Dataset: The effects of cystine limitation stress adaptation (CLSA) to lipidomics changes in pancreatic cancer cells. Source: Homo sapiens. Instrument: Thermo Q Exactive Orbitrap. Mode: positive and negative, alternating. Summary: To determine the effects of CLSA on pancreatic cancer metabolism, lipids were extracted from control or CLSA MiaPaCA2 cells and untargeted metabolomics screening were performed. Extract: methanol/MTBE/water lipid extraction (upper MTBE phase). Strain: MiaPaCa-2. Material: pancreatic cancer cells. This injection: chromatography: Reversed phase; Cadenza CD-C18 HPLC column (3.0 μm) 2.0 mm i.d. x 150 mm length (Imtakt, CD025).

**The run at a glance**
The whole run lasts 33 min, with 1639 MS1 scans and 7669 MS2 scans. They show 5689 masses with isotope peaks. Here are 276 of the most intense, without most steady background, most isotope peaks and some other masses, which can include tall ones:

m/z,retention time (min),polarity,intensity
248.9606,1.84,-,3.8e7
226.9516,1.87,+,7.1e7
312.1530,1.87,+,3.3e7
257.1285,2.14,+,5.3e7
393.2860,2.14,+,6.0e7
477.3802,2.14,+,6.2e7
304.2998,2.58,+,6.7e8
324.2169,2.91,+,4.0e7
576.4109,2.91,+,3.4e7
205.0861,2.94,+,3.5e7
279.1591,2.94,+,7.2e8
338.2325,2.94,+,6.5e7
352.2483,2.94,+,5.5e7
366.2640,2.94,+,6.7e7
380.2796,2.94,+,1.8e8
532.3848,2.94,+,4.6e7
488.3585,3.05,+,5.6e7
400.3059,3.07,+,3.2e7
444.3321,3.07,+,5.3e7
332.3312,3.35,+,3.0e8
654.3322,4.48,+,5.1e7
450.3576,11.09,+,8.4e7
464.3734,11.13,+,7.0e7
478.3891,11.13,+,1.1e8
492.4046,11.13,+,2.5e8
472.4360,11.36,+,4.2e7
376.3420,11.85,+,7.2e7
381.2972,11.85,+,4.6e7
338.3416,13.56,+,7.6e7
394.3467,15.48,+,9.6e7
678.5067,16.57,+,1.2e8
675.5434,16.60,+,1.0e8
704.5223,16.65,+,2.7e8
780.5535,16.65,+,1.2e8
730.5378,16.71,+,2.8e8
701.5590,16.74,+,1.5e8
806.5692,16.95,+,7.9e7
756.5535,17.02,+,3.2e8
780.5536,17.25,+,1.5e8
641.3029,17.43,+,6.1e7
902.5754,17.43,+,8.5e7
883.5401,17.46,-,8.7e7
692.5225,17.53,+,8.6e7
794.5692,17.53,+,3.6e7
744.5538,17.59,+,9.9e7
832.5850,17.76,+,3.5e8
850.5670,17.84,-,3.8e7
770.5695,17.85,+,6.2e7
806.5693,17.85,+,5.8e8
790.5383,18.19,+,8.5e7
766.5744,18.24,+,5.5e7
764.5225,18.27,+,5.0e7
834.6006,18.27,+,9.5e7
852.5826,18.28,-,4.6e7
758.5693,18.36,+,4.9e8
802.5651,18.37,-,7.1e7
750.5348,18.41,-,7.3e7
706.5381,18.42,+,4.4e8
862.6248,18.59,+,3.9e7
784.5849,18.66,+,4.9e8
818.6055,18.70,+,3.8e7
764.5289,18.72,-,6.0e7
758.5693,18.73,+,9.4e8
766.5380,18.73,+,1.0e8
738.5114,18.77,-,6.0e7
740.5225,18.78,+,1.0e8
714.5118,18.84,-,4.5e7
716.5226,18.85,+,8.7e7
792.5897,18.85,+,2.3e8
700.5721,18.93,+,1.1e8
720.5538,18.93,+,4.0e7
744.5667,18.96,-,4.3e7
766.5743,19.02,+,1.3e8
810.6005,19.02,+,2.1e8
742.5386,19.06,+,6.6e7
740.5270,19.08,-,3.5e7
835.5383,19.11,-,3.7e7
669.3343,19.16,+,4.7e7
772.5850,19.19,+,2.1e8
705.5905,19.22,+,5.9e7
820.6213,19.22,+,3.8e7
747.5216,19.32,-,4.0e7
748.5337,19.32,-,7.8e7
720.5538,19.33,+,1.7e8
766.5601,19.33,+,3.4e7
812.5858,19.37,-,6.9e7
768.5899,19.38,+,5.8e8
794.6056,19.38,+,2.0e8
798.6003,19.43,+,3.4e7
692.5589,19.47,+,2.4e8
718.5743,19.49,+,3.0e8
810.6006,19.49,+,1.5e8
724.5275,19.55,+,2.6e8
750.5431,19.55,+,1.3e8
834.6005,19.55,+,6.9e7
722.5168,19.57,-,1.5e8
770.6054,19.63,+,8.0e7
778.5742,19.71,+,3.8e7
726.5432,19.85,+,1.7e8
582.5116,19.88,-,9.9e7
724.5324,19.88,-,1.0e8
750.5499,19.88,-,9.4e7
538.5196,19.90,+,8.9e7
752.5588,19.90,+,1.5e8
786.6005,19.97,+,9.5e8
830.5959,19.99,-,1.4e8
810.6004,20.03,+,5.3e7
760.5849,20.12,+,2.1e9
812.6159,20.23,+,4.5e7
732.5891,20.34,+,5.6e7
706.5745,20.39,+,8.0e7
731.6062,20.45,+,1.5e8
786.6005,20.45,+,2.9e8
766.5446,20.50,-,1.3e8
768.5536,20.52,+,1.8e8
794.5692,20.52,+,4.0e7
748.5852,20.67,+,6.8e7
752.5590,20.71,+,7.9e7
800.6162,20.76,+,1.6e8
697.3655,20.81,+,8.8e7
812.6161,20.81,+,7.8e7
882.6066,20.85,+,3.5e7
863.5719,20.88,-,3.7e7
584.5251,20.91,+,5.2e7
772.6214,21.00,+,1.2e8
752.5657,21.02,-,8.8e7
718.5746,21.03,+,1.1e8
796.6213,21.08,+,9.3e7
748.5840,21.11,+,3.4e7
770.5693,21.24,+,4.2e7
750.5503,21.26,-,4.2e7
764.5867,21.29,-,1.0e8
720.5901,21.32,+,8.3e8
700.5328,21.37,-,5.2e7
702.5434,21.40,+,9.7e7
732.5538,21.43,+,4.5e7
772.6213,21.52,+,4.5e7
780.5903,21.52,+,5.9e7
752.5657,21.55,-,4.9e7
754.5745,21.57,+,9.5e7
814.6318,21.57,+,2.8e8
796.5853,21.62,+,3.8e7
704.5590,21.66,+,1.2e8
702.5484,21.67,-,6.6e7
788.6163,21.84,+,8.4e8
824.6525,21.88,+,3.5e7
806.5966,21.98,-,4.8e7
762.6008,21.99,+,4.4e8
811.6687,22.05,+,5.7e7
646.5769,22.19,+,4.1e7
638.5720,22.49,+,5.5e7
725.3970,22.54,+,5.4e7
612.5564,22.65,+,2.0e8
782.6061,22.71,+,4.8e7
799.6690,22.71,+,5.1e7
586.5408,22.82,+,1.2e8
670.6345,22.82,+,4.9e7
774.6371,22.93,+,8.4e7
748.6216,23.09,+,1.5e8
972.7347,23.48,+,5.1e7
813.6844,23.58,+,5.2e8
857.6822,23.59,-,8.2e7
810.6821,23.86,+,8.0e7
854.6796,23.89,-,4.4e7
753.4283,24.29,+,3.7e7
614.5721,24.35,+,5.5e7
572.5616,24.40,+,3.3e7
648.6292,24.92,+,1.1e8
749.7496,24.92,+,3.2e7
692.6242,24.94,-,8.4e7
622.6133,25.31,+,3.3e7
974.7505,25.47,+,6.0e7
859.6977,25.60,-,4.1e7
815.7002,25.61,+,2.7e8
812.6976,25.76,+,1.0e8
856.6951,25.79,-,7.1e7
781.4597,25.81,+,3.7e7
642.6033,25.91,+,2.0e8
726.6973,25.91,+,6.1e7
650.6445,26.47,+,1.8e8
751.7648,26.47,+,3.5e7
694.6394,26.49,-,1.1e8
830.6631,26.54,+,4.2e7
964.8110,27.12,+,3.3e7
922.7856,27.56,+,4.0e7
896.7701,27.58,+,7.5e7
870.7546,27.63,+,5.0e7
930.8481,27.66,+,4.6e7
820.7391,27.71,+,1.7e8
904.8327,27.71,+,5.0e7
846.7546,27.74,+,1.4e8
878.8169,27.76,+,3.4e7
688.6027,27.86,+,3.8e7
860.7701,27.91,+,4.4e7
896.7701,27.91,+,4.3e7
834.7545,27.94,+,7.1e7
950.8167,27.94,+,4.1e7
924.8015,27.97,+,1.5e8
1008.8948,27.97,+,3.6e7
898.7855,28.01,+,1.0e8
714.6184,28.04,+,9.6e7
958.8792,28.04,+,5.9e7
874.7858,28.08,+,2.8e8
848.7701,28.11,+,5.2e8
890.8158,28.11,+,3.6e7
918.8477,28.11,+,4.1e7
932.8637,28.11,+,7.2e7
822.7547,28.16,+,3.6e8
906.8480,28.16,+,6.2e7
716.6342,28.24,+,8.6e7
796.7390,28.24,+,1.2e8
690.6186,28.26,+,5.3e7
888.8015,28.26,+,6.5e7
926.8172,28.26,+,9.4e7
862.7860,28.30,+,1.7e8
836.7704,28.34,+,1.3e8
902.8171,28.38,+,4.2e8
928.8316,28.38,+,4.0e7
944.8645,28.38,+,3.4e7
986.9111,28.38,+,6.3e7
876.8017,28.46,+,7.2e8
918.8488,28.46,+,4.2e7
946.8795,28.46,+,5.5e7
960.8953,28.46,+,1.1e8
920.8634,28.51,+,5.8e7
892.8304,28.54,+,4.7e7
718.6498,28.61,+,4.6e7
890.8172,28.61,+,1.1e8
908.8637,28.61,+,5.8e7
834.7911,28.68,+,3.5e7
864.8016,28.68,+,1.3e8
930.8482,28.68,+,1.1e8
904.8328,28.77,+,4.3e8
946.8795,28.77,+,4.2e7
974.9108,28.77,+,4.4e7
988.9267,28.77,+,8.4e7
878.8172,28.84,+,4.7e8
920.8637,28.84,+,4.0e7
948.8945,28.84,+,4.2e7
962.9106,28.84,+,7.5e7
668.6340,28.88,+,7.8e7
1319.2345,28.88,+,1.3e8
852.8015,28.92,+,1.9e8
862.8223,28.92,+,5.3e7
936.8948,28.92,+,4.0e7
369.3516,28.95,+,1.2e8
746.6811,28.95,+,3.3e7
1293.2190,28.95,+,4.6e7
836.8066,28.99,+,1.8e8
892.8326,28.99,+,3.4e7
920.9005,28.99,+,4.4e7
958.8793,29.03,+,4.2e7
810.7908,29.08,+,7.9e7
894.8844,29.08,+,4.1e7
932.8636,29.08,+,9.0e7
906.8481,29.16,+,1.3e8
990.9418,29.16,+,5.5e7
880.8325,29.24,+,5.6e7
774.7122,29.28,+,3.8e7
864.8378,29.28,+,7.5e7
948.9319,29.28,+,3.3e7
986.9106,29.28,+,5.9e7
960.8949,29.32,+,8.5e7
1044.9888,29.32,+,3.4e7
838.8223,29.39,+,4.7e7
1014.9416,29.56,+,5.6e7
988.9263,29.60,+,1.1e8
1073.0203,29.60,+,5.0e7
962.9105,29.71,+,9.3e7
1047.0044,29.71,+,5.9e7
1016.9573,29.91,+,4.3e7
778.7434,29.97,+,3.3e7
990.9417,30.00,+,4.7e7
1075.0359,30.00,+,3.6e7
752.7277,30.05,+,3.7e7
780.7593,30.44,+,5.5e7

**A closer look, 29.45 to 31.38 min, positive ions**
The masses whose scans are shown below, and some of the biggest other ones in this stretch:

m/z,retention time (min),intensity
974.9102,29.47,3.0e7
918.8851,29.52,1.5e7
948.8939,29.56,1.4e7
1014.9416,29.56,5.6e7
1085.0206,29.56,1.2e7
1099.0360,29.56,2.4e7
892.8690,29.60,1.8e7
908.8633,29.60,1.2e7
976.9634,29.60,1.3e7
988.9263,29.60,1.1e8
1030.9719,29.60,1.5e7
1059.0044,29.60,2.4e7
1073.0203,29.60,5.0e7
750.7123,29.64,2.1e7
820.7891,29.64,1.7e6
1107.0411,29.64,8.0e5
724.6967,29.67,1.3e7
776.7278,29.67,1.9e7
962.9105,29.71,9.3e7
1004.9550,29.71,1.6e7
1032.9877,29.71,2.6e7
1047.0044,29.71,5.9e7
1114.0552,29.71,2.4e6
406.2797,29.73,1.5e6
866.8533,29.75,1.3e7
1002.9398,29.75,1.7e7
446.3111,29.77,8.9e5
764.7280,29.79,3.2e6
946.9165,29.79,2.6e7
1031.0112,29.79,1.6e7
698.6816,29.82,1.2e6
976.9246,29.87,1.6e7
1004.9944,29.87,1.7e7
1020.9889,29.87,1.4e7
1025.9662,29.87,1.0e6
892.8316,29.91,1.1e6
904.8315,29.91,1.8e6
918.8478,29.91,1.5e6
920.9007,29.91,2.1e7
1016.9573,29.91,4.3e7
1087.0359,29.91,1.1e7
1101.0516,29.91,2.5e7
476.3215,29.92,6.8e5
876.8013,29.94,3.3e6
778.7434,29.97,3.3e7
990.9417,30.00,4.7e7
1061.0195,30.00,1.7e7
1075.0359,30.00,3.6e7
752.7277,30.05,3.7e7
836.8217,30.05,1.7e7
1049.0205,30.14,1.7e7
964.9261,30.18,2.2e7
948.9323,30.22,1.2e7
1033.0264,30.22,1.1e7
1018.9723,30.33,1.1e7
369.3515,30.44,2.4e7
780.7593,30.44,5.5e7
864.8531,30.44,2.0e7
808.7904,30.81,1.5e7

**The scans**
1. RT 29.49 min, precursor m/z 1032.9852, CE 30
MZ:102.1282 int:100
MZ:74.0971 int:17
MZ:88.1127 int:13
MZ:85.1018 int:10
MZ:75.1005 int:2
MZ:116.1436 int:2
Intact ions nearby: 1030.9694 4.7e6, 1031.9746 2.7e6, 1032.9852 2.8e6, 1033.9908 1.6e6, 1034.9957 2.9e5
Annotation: Small ions: 102.1282 C6H16N+, 88.1127 C5H14N+, 85.1018 C6H13+, 74.0971 C4H12N+.

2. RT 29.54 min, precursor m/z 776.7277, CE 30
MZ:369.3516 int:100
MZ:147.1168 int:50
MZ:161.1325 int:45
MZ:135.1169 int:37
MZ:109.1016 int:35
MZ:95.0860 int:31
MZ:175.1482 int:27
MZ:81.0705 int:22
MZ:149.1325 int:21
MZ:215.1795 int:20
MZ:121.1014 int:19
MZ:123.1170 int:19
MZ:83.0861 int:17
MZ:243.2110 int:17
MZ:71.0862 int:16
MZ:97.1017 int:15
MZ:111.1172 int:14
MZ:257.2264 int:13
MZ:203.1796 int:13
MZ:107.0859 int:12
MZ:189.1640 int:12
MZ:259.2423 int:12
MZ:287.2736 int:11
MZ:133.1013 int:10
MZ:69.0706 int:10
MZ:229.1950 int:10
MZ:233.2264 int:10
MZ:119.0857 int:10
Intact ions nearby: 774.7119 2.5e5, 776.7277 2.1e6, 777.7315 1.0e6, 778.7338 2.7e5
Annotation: Ion formula C53H94NO2+; adduct and structure open. Class: Steroids and steroid derivatives.
Fragment ions: 69.0706: C5H9+; 71.0862: C5H11+; 81.0705: C6H9+; 83.0861: C6H11+; 95.0860: C7H11+; 97.1017: C7H13+; 107.0859: C8H11+; 109.1016: C8H13+; 111.1172: C8H15+; 119.0857: C9H11+; 121.1014: C9H13+; 123.1170: C9H15+; 133.1013: C10H13+; 135.1169: C10H15+; 147.1168: C11H15+; 149.1325: C11H17+; 161.1325: C12H17+; 175.1482: C13H19+; 189.1640: C14H21+; 203.1796: C15H23+; 215.1795: C16H23+; 229.1950: C17H25+; 233.2264: C17H29+; 243.2110: C18H27+; 257.2264: C19H29+; 259.2423: C19H31+; 287.2736: C21H35+; 369.3516: C27H45+

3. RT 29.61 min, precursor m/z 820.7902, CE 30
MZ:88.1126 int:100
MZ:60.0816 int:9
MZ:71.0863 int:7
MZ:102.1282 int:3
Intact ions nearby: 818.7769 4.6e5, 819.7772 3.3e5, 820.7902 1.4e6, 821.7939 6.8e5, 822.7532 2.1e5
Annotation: Small ions: 88.1126 C5H14N+, 71.0863 C5H11+, 60.0816 C3H10N+.

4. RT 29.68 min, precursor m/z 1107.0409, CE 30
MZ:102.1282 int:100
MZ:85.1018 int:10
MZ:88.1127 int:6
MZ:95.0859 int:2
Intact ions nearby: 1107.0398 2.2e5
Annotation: Small ions: 102.1282 C6H16N+, 88.1127 C5H14N+, 85.1018 C6H13+.

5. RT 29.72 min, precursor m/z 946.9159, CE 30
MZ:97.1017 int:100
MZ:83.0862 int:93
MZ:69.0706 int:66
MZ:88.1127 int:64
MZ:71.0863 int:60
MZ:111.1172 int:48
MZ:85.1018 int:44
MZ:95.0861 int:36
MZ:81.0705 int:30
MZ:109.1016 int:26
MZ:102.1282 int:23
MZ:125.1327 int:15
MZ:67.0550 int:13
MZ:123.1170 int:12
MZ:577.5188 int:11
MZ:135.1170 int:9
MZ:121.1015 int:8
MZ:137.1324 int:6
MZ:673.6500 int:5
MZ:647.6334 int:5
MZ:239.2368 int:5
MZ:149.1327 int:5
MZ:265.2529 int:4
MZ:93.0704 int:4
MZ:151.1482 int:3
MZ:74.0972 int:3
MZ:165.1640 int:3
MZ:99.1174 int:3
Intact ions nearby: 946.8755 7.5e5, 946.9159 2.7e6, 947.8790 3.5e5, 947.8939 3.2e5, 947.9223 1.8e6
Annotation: Small ions: 137.1324 C10H17+, 135.1170 C10H15+, 125.1327 C9H17+, 123.1170 C9H15+, 121.1015 C9H13+, 111.1172 C8H15+, 109.1016 C8H13+, 102.1282 C6H16N+, 97.1017 C7H13+, 95.0861 C7H11+, 88.1127 C5H14N+, 85.1018 C6H13+, 83.0862 C6H11+, 81.0705 C6H9+, 71.0863 C5H11+, 69.0706 C5H9+, 67.0550 C5H7+.

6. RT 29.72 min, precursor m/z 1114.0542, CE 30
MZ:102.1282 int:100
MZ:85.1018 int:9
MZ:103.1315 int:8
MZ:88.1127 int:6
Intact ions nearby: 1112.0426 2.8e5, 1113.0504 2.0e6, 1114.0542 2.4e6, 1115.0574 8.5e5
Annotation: Small ions: 102.1282 C6H16N+, 88.1127 C5H14N+, 85.1018 C6H13+.

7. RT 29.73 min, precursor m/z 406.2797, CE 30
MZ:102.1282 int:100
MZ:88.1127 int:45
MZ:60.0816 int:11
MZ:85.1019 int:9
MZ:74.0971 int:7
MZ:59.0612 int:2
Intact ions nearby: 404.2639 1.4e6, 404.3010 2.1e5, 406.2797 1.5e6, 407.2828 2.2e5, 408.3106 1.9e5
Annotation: Best ion formula, uncertain: C20H40NO7+. Another ion of the same compound would help confirm this.
Fragment ions: 60.0816: C3H10N+; 74.0971: C4H12N+; 85.1019: C6H13+; 88.1127: C5H14N+; 102.1282: C6H16N+

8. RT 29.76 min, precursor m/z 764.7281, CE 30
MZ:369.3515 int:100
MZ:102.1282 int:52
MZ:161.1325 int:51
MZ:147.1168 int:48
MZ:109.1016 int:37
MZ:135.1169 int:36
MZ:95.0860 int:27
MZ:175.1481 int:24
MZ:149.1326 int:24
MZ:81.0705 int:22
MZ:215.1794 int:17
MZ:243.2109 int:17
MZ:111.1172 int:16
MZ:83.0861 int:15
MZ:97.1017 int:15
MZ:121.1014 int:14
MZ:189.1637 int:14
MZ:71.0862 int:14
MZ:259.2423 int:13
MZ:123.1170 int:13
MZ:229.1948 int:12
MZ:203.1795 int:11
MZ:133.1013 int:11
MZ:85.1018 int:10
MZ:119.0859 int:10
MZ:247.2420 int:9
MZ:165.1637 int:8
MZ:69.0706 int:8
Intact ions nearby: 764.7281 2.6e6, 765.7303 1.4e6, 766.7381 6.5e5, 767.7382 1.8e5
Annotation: Best ion formula, uncertain: C52H94NO2+.
Fragment ions: 69.0706: C5H9+; 71.0862: C5H11+; 81.0705: C6H9+; 83.0861: C6H11+; 85.1018: C6H13+; 95.0860: C7H11+; 97.1017: C7H13+; 109.1016: C8H13+; 111.1172: C8H15+; 119.0859: C9H11+; 121.1014: C9H13+; 123.1170: C9H15+; 133.1013: C10H13+; 135.1169: C10H15+; 147.1168: C11H15+; 149.1326: C11H17+; 161.1325: C12H17+; 165.1637: C12H21+; 175.1481: C13H19+; 189.1637: C14H21+; 203.1795: C15H23+; 215.1794: C16H23+; 229.1948: C17H25+; 243.2109: C18H27+; 247.2420: C18H31+; 259.2423: C19H31+; 369.3515: C27H45+

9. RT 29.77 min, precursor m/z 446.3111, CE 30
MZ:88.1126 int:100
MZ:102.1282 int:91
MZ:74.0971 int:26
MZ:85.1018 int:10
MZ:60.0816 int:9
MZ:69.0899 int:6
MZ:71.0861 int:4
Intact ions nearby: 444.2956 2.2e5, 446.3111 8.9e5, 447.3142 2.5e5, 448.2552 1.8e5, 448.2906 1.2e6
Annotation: Formula candidates: C23H44NO7+ 0.89. Assuming C23H44NO7+: peaks explained: 102.1282 C6H16N+, 88.1126 C5H14N+, 85.1018 C6H13+, 74.0971 C4H12N+, 71.0861 C5H11+, 60.0816 C3H10N+.

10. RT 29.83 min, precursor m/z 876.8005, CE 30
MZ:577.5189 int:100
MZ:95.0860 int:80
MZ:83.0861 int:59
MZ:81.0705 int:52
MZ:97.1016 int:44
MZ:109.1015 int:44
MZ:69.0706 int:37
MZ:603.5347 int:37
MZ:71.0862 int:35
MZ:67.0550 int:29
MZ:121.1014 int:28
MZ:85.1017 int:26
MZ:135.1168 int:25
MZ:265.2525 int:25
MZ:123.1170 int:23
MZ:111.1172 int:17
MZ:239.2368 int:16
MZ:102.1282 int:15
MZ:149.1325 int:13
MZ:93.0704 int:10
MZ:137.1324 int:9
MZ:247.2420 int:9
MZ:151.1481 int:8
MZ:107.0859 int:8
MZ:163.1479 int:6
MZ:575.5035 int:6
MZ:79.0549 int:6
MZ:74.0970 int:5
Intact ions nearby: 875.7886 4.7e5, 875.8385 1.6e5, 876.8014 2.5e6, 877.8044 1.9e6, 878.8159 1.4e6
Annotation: Ion formula C55H106NO6+; adduct and structure open. Class: Glycerolipids.
Fragment ions: 67.0550: C5H7+; 69.0706: C5H9+; 71.0862: C5H11+; 79.0549: C6H7+; 81.0705: C6H9+; 83.0861: C6H11+; 85.1017: C6H13+; 93.0704: C7H9+; 95.0860: C7H11+; 97.1016: C7H13+; 107.0859: C8H11+; 109.1015: C8H13+; 111.1172: C8H15+; 121.1014: C9H13+; 123.1170: C9H15+; 135.1168: C10H15+; 137.1324: C10H17+; 149.1325: C11H17+; 151.1481: C11H19+; 163.1479: C12H19+; 239.2368: C16H31O+; 247.2420: C18H31+; 265.2525: C18H33O+; 575.5035: C37H67O4+; 577.5189: C37H69O4+; 603.5347: C39H71O4+

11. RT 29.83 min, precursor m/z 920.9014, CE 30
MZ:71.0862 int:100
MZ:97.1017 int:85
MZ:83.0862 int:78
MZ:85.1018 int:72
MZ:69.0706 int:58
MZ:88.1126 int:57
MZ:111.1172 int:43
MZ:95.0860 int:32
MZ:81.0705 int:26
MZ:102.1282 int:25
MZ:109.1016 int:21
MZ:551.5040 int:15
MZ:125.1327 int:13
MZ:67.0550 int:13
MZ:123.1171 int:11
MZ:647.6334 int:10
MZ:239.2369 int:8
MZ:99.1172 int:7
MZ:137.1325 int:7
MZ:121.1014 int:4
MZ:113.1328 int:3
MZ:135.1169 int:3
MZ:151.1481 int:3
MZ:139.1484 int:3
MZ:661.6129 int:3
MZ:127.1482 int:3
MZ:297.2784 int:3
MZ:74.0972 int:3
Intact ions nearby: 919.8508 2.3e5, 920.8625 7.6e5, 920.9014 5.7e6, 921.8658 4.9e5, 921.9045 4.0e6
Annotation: Best ion formula, uncertain: C59H118NO5+.
Fragment ions: 67.0550: C5H7+; 69.0706: C5H9+; 71.0862: C5H11+; 81.0705: C6H9+; 83.0862: C6H11+; 85.1018: C6H13+; 95.0860: C7H11+; 97.1017: C7H13+; 99.1172: C7H15+; 109.1016: C8H13+; 111.1172: C8H15+; 123.1171: C9H15+; 125.1327: C9H17+; 137.1325: C10H17+; 239.2369: C16H31O+; 551.5040: C35H67O4+; 647.6334: C43H83O3+

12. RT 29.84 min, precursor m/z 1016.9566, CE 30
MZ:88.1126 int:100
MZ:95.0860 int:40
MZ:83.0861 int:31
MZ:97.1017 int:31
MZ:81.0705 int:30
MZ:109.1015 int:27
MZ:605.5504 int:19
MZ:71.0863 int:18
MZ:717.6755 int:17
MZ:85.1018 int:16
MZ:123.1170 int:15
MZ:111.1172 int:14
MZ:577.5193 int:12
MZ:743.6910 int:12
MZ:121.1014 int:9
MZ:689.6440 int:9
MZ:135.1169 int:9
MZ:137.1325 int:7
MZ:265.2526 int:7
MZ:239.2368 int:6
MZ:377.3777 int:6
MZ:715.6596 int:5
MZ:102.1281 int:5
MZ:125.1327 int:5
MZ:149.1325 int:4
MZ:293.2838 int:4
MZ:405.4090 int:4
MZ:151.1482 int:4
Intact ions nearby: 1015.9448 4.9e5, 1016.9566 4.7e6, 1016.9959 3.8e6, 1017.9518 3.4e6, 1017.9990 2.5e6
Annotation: Best ion formula, uncertain: C65H126NO6+. Class: Glycerolipids.
Fragment ions: 71.0863: C5H11+; 81.0705: C6H9+; 83.0861: C6H11+; 85.1018: C6H13+; 95.0860: C7H11+; 97.1017: C7H13+; 109.1015: C8H13+; 111.1172: C8H15+; 121.1014: C9H13+; 123.1170: C9H15+; 125.1327: C9H17+; 135.1169: C10H15+; 137.1325: C10H17+; 149.1325: C11H17+; 239.2368: C16H31O+; 265.2526: C18H33O+; 377.3777: C26H49O+; 577.5193: C37H69O4+; 605.5504: C39H73O4+; 689.6440: C45H85O4+; 715.6596: C47H87O4+; 717.6755: C47H89O4+; 743.6910: C49H91O4+

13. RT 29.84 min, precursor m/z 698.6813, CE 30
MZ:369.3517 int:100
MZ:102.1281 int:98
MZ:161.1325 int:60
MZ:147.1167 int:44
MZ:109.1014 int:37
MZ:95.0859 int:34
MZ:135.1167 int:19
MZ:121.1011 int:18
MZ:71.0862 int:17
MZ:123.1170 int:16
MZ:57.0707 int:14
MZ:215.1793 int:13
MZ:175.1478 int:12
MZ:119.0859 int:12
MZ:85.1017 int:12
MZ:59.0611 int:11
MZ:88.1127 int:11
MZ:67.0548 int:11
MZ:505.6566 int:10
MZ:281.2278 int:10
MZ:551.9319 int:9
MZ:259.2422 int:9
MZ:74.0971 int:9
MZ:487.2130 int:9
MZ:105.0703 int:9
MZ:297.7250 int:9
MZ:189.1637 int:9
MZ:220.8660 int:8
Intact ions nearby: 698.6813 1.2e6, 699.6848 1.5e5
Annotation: Ion formula C47H88NO2+; adduct and structure open. Class: Steroids and steroid derivatives.
Fragment ions: 57.0707: C4H9+; 67.0548: C5H7+; 71.0862: C5H11+; 85.1017: C6H13+; 95.0859: C7H11+; 105.0703: C8H9+; 109.1014: C8H13+; 119.0859: C9H11+; 121.1011: C9H13+; 123.1170: C9H15+; 135.1167: C10H15+; 147.1167: C11H15+; 161.1325: C12H17+; 175.1478: C13H19+; 189.1637: C14H21+; 215.1793: C16H23+; 259.2422: C19H31+; 281.2278: C21H29+; 369.3517: C27H45+

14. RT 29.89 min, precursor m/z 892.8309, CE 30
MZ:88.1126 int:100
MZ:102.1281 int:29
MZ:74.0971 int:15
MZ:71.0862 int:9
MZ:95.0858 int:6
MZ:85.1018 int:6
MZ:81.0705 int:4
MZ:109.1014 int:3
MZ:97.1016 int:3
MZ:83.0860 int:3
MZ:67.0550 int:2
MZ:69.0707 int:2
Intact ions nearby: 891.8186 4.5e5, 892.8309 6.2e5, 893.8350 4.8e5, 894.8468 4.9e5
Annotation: Small ions: 102.1281 C6H16N+, 95.0858 C7H11+, 88.1126 C5H14N+, 85.1018 C6H13+, 74.0971 C4H12N+, 71.0862 C5H11+.

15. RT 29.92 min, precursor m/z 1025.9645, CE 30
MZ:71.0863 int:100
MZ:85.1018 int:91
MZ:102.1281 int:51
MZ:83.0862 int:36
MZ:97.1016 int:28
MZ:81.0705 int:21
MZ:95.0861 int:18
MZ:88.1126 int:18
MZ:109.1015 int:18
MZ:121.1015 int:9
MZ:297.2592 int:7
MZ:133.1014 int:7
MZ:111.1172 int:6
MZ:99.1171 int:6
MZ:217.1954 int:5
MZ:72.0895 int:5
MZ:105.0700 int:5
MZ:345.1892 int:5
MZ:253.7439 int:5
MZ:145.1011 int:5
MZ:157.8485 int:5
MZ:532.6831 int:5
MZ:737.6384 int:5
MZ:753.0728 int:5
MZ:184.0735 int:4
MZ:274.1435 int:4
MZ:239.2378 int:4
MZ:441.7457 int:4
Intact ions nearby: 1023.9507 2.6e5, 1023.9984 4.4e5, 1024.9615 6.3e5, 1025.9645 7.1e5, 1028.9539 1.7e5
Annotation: Small ions: 145.1011 C11H13+, 133.1014 C10H13+, 121.1015 C9H13+, 111.1172 C8H15+, 109.1015 C8H13+, 105.0700 C8H9+, 102.1281 C6H16N+, 99.1171 C7H15+, 97.1016 C7H13+, 95.0861 C7H11+, 88.1126 C5H14N+, 85.1018 C6H13+, 83.0862 C6H11+, 81.0705 C6H9+, 71.0863 C5H11+.

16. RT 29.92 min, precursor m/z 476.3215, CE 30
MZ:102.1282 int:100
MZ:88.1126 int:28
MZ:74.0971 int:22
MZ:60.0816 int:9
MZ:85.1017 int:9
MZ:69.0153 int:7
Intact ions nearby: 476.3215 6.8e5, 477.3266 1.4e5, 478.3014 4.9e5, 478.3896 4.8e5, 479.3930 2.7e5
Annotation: Formula candidates: C24H46NO8+ 0.86. Assuming C24H46NO8+: peaks explained: 102.1282 C6H16N+, 88.1126 C5H14N+, 85.1017 C6H13+, 74.0971 C4H12N+, 60.0816 C3H10N+.

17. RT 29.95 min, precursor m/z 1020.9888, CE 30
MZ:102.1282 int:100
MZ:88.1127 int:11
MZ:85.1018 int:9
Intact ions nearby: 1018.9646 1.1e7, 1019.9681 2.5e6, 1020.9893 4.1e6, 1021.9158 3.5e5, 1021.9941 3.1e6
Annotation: Best ion formula, uncertain: C65H130NO6+.
Fragment ions: 85.1018: C6H13+

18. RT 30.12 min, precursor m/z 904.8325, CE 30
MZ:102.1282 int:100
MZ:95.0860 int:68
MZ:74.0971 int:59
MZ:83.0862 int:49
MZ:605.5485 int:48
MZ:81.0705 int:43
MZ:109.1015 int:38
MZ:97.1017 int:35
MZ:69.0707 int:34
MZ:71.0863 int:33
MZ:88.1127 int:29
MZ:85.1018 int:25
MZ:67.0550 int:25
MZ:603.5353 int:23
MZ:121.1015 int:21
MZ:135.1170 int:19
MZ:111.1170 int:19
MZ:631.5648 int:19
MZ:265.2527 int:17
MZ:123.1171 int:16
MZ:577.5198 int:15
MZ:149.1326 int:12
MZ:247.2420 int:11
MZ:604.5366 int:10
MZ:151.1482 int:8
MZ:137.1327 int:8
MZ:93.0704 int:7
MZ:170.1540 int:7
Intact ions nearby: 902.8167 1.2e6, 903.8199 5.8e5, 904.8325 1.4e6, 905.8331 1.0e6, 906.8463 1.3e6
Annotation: Ion formula C57H110NO6+; adduct and structure open. Class: Glycerolipids.
Fragment ions: 67.0550: C5H7+; 69.0707: C5H9+; 71.0863: C5H11+; 81.0705: C6H9+; 83.0862: C6H11+; 85.1018: C6H13+; 93.0704: C7H9+; 95.0860: C7H11+; 97.1017: C7H13+; 109.1015: C8H13+; 111.1170: C8H15+; 121.1015: C9H13+; 123.1171: C9H15+; 135.1170: C10H15+; 137.1327: C10H17+; 149.1326: C11H17+; 151.1482: C11H19+; 170.1540: C10H20NO+; 247.2420: C18H31+; 265.2527: C18H33O+; 577.5198: C37H69O4+; 603.5353: C39H71O4+; 605.5485: C39H73O4+; 631.5648: C41H75O4+

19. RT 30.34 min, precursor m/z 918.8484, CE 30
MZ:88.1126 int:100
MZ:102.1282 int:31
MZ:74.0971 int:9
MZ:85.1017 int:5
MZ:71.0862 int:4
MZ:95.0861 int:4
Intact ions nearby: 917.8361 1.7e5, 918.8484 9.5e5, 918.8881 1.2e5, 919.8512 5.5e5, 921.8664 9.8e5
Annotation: Best ion formula, uncertain: C58H112NO6+.
Fragment ions: 71.0862: C5H11+; 85.1017: C6H13+

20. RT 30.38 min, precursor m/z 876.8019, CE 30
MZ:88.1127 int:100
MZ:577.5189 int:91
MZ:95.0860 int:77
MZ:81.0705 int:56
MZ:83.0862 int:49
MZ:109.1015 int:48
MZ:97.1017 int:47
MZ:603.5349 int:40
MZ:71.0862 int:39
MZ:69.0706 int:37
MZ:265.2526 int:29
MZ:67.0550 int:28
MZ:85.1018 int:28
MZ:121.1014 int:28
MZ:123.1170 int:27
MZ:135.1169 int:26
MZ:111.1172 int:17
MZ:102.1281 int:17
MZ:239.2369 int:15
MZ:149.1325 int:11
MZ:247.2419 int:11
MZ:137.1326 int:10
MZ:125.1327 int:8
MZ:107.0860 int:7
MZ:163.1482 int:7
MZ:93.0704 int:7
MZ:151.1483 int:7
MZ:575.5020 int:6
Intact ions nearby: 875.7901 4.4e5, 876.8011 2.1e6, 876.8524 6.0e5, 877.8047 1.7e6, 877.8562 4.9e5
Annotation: Ion formula C55H106NO6+; adduct and structure open. Class: Glycerolipids.
Fragment ions: 67.0550: C5H7+; 69.0706: C5H9+; 71.0862: C5H11+; 81.0705: C6H9+; 83.0862: C6H11+; 85.1018: C6H13+; 93.0704: C7H9+; 95.0860: C7H11+; 97.1017: C7H13+; 107.0860: C8H11+; 109.1015: C8H13+; 111.1172: C8H15+; 121.1014: C9H13+; 123.1170: C9H15+; 125.1327: C9H17+; 135.1169: C10H15+; 137.1326: C10H17+; 149.1325: C11H17+; 151.1483: C11H19+; 163.1482: C12H19+; 239.2369: C16H31O+; 247.2419: C18H31+; 265.2526: C18H33O+; 575.5020: C37H67O4+; 577.5189: C37H69O4+; 603.5349: C39H71O4+

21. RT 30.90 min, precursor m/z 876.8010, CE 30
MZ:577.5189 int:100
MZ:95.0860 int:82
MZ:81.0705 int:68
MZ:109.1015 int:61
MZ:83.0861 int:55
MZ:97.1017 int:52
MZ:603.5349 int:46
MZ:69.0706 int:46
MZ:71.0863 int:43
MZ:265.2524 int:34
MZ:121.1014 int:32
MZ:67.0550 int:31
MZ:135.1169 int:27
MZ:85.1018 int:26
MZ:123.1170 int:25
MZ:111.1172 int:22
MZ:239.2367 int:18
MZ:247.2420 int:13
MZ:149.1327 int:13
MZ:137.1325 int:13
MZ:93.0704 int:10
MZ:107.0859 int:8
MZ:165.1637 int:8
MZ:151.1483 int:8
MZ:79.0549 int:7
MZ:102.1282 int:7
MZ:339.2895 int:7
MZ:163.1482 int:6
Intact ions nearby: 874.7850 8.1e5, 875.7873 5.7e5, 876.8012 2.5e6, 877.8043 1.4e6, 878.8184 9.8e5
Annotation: [M+NH4]+ of TG 52:2, C55H102O6 (rule-based lipid annotation).
Fragment ions: 67.0550: C5H7+; 69.0706: C5H9+; 71.0863: C5H11+; 79.0549: C6H7+; 81.0705: C6H9+; 83.0861: C6H11+; 85.1018: C6H13+; 93.0704: C7H9+; 95.0860: C7H11+; 97.1017: C7H13+; 102.1282: C6H16N+; 107.0859: C8H11+; 109.1015: C8H13+; 111.1172: C8H15+; 121.1014: C9H13+; 123.1170: C9H15+; 135.1169: C10H15+; 137.1325: C10H17+; 149.1327: C11H17+; 151.1483: C11H19+; 163.1482: C12H19+; 165.1637: C12H21+; 239.2367: C16H31O+; 247.2420: C18H31+; 265.2524: C18H33O+; 339.2895: C21H39O3+; 577.5189: C37H69O4+; 603.5349: C39H71O4+

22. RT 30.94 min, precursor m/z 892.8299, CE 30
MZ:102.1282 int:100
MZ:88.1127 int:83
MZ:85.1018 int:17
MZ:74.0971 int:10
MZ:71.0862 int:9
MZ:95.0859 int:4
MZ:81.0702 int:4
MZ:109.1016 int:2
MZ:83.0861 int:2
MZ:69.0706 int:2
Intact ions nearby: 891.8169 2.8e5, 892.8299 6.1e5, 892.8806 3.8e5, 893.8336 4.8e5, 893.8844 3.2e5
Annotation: Small ions: 102.1282 C6H16N+, 88.1127 C5H14N+, 85.1018 C6H13+, 74.0971 C4H12N+, 71.0862 C5H11+.

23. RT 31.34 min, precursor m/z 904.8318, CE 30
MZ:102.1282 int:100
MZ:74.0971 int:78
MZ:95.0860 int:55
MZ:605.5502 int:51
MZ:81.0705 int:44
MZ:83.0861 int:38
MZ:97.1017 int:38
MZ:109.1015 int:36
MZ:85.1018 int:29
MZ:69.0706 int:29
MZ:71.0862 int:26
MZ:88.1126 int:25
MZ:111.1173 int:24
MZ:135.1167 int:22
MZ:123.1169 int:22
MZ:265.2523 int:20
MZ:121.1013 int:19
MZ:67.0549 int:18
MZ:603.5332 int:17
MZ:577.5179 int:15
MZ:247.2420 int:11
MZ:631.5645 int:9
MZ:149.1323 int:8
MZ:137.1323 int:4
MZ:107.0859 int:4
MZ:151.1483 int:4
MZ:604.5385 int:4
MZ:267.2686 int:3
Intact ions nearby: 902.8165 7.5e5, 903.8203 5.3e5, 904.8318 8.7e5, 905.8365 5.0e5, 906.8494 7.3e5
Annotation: Ion formula C57H110NO6+; adduct and structure open. Class: Glycerolipids.
Fragment ions: 67.0549: C5H7+; 69.0706: C5H9+; 71.0862: C5H11+; 81.0705: C6H9+; 83.0861: C6H11+; 85.1018: C6H13+; 95.0860: C7H11+; 97.1017: C7H13+; 107.0859: C8H11+; 109.1015: C8H13+; 111.1173: C8H15+; 121.1013: C9H13+; 123.1169: C9H15+; 135.1167: C10H15+; 137.1323: C10H17+; 149.1323: C11H17+; 151.1483: C11H19+; 247.2420: C18H31+; 265.2523: C18H33O+; 577.5179: C37H69O4+; 603.5332: C39H71O4+; 605.5502: C39H73O4+; 631.5645: C41H75O4+

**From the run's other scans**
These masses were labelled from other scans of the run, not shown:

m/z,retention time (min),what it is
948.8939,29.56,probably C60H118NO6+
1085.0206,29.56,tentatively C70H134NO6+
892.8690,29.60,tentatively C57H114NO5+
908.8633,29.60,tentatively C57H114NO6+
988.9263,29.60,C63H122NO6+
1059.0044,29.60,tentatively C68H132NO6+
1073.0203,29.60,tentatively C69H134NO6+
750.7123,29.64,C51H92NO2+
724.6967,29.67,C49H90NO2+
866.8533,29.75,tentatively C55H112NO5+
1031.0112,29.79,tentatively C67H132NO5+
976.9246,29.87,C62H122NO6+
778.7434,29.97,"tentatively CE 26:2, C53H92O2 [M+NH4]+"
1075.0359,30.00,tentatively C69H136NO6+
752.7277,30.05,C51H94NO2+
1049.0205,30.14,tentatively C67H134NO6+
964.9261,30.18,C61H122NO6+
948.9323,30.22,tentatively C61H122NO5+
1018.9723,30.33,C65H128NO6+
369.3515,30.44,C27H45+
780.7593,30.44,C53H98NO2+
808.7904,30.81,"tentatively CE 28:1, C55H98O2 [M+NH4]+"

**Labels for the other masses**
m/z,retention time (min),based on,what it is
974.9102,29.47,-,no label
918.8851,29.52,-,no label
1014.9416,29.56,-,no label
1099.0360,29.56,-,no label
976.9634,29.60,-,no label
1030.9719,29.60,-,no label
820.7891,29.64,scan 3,no label
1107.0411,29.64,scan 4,no label
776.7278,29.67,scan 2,C53H94NO2+
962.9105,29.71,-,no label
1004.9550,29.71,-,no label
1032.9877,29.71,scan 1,no label
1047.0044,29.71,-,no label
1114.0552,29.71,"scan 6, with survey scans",probably an isotope peak of 1113.0510
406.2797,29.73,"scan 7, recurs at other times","tentatively C20H40NO7+ (perhaps background, or a peak's tail)"
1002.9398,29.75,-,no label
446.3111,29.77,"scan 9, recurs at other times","no label (perhaps background, or a peak's tail)"
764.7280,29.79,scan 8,tentatively C52H94NO2+
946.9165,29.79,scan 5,no label
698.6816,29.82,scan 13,C47H88NO2+
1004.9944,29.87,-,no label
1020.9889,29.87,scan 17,tentatively C65H130NO6+
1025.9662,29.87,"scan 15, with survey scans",probably an isotope peak of 1024.9631
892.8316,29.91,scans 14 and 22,no label
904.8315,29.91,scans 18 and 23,C57H110NO6+
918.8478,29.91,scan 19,tentatively C58H112NO6+
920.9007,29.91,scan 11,tentatively C59H118NO5+
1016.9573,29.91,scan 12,tentatively C65H126NO6+
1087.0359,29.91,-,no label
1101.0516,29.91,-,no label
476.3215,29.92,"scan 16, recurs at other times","no label (perhaps background, or a peak's tail)"
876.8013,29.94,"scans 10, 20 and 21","TG 52:2, C55H102O6 [M+NH4]+"
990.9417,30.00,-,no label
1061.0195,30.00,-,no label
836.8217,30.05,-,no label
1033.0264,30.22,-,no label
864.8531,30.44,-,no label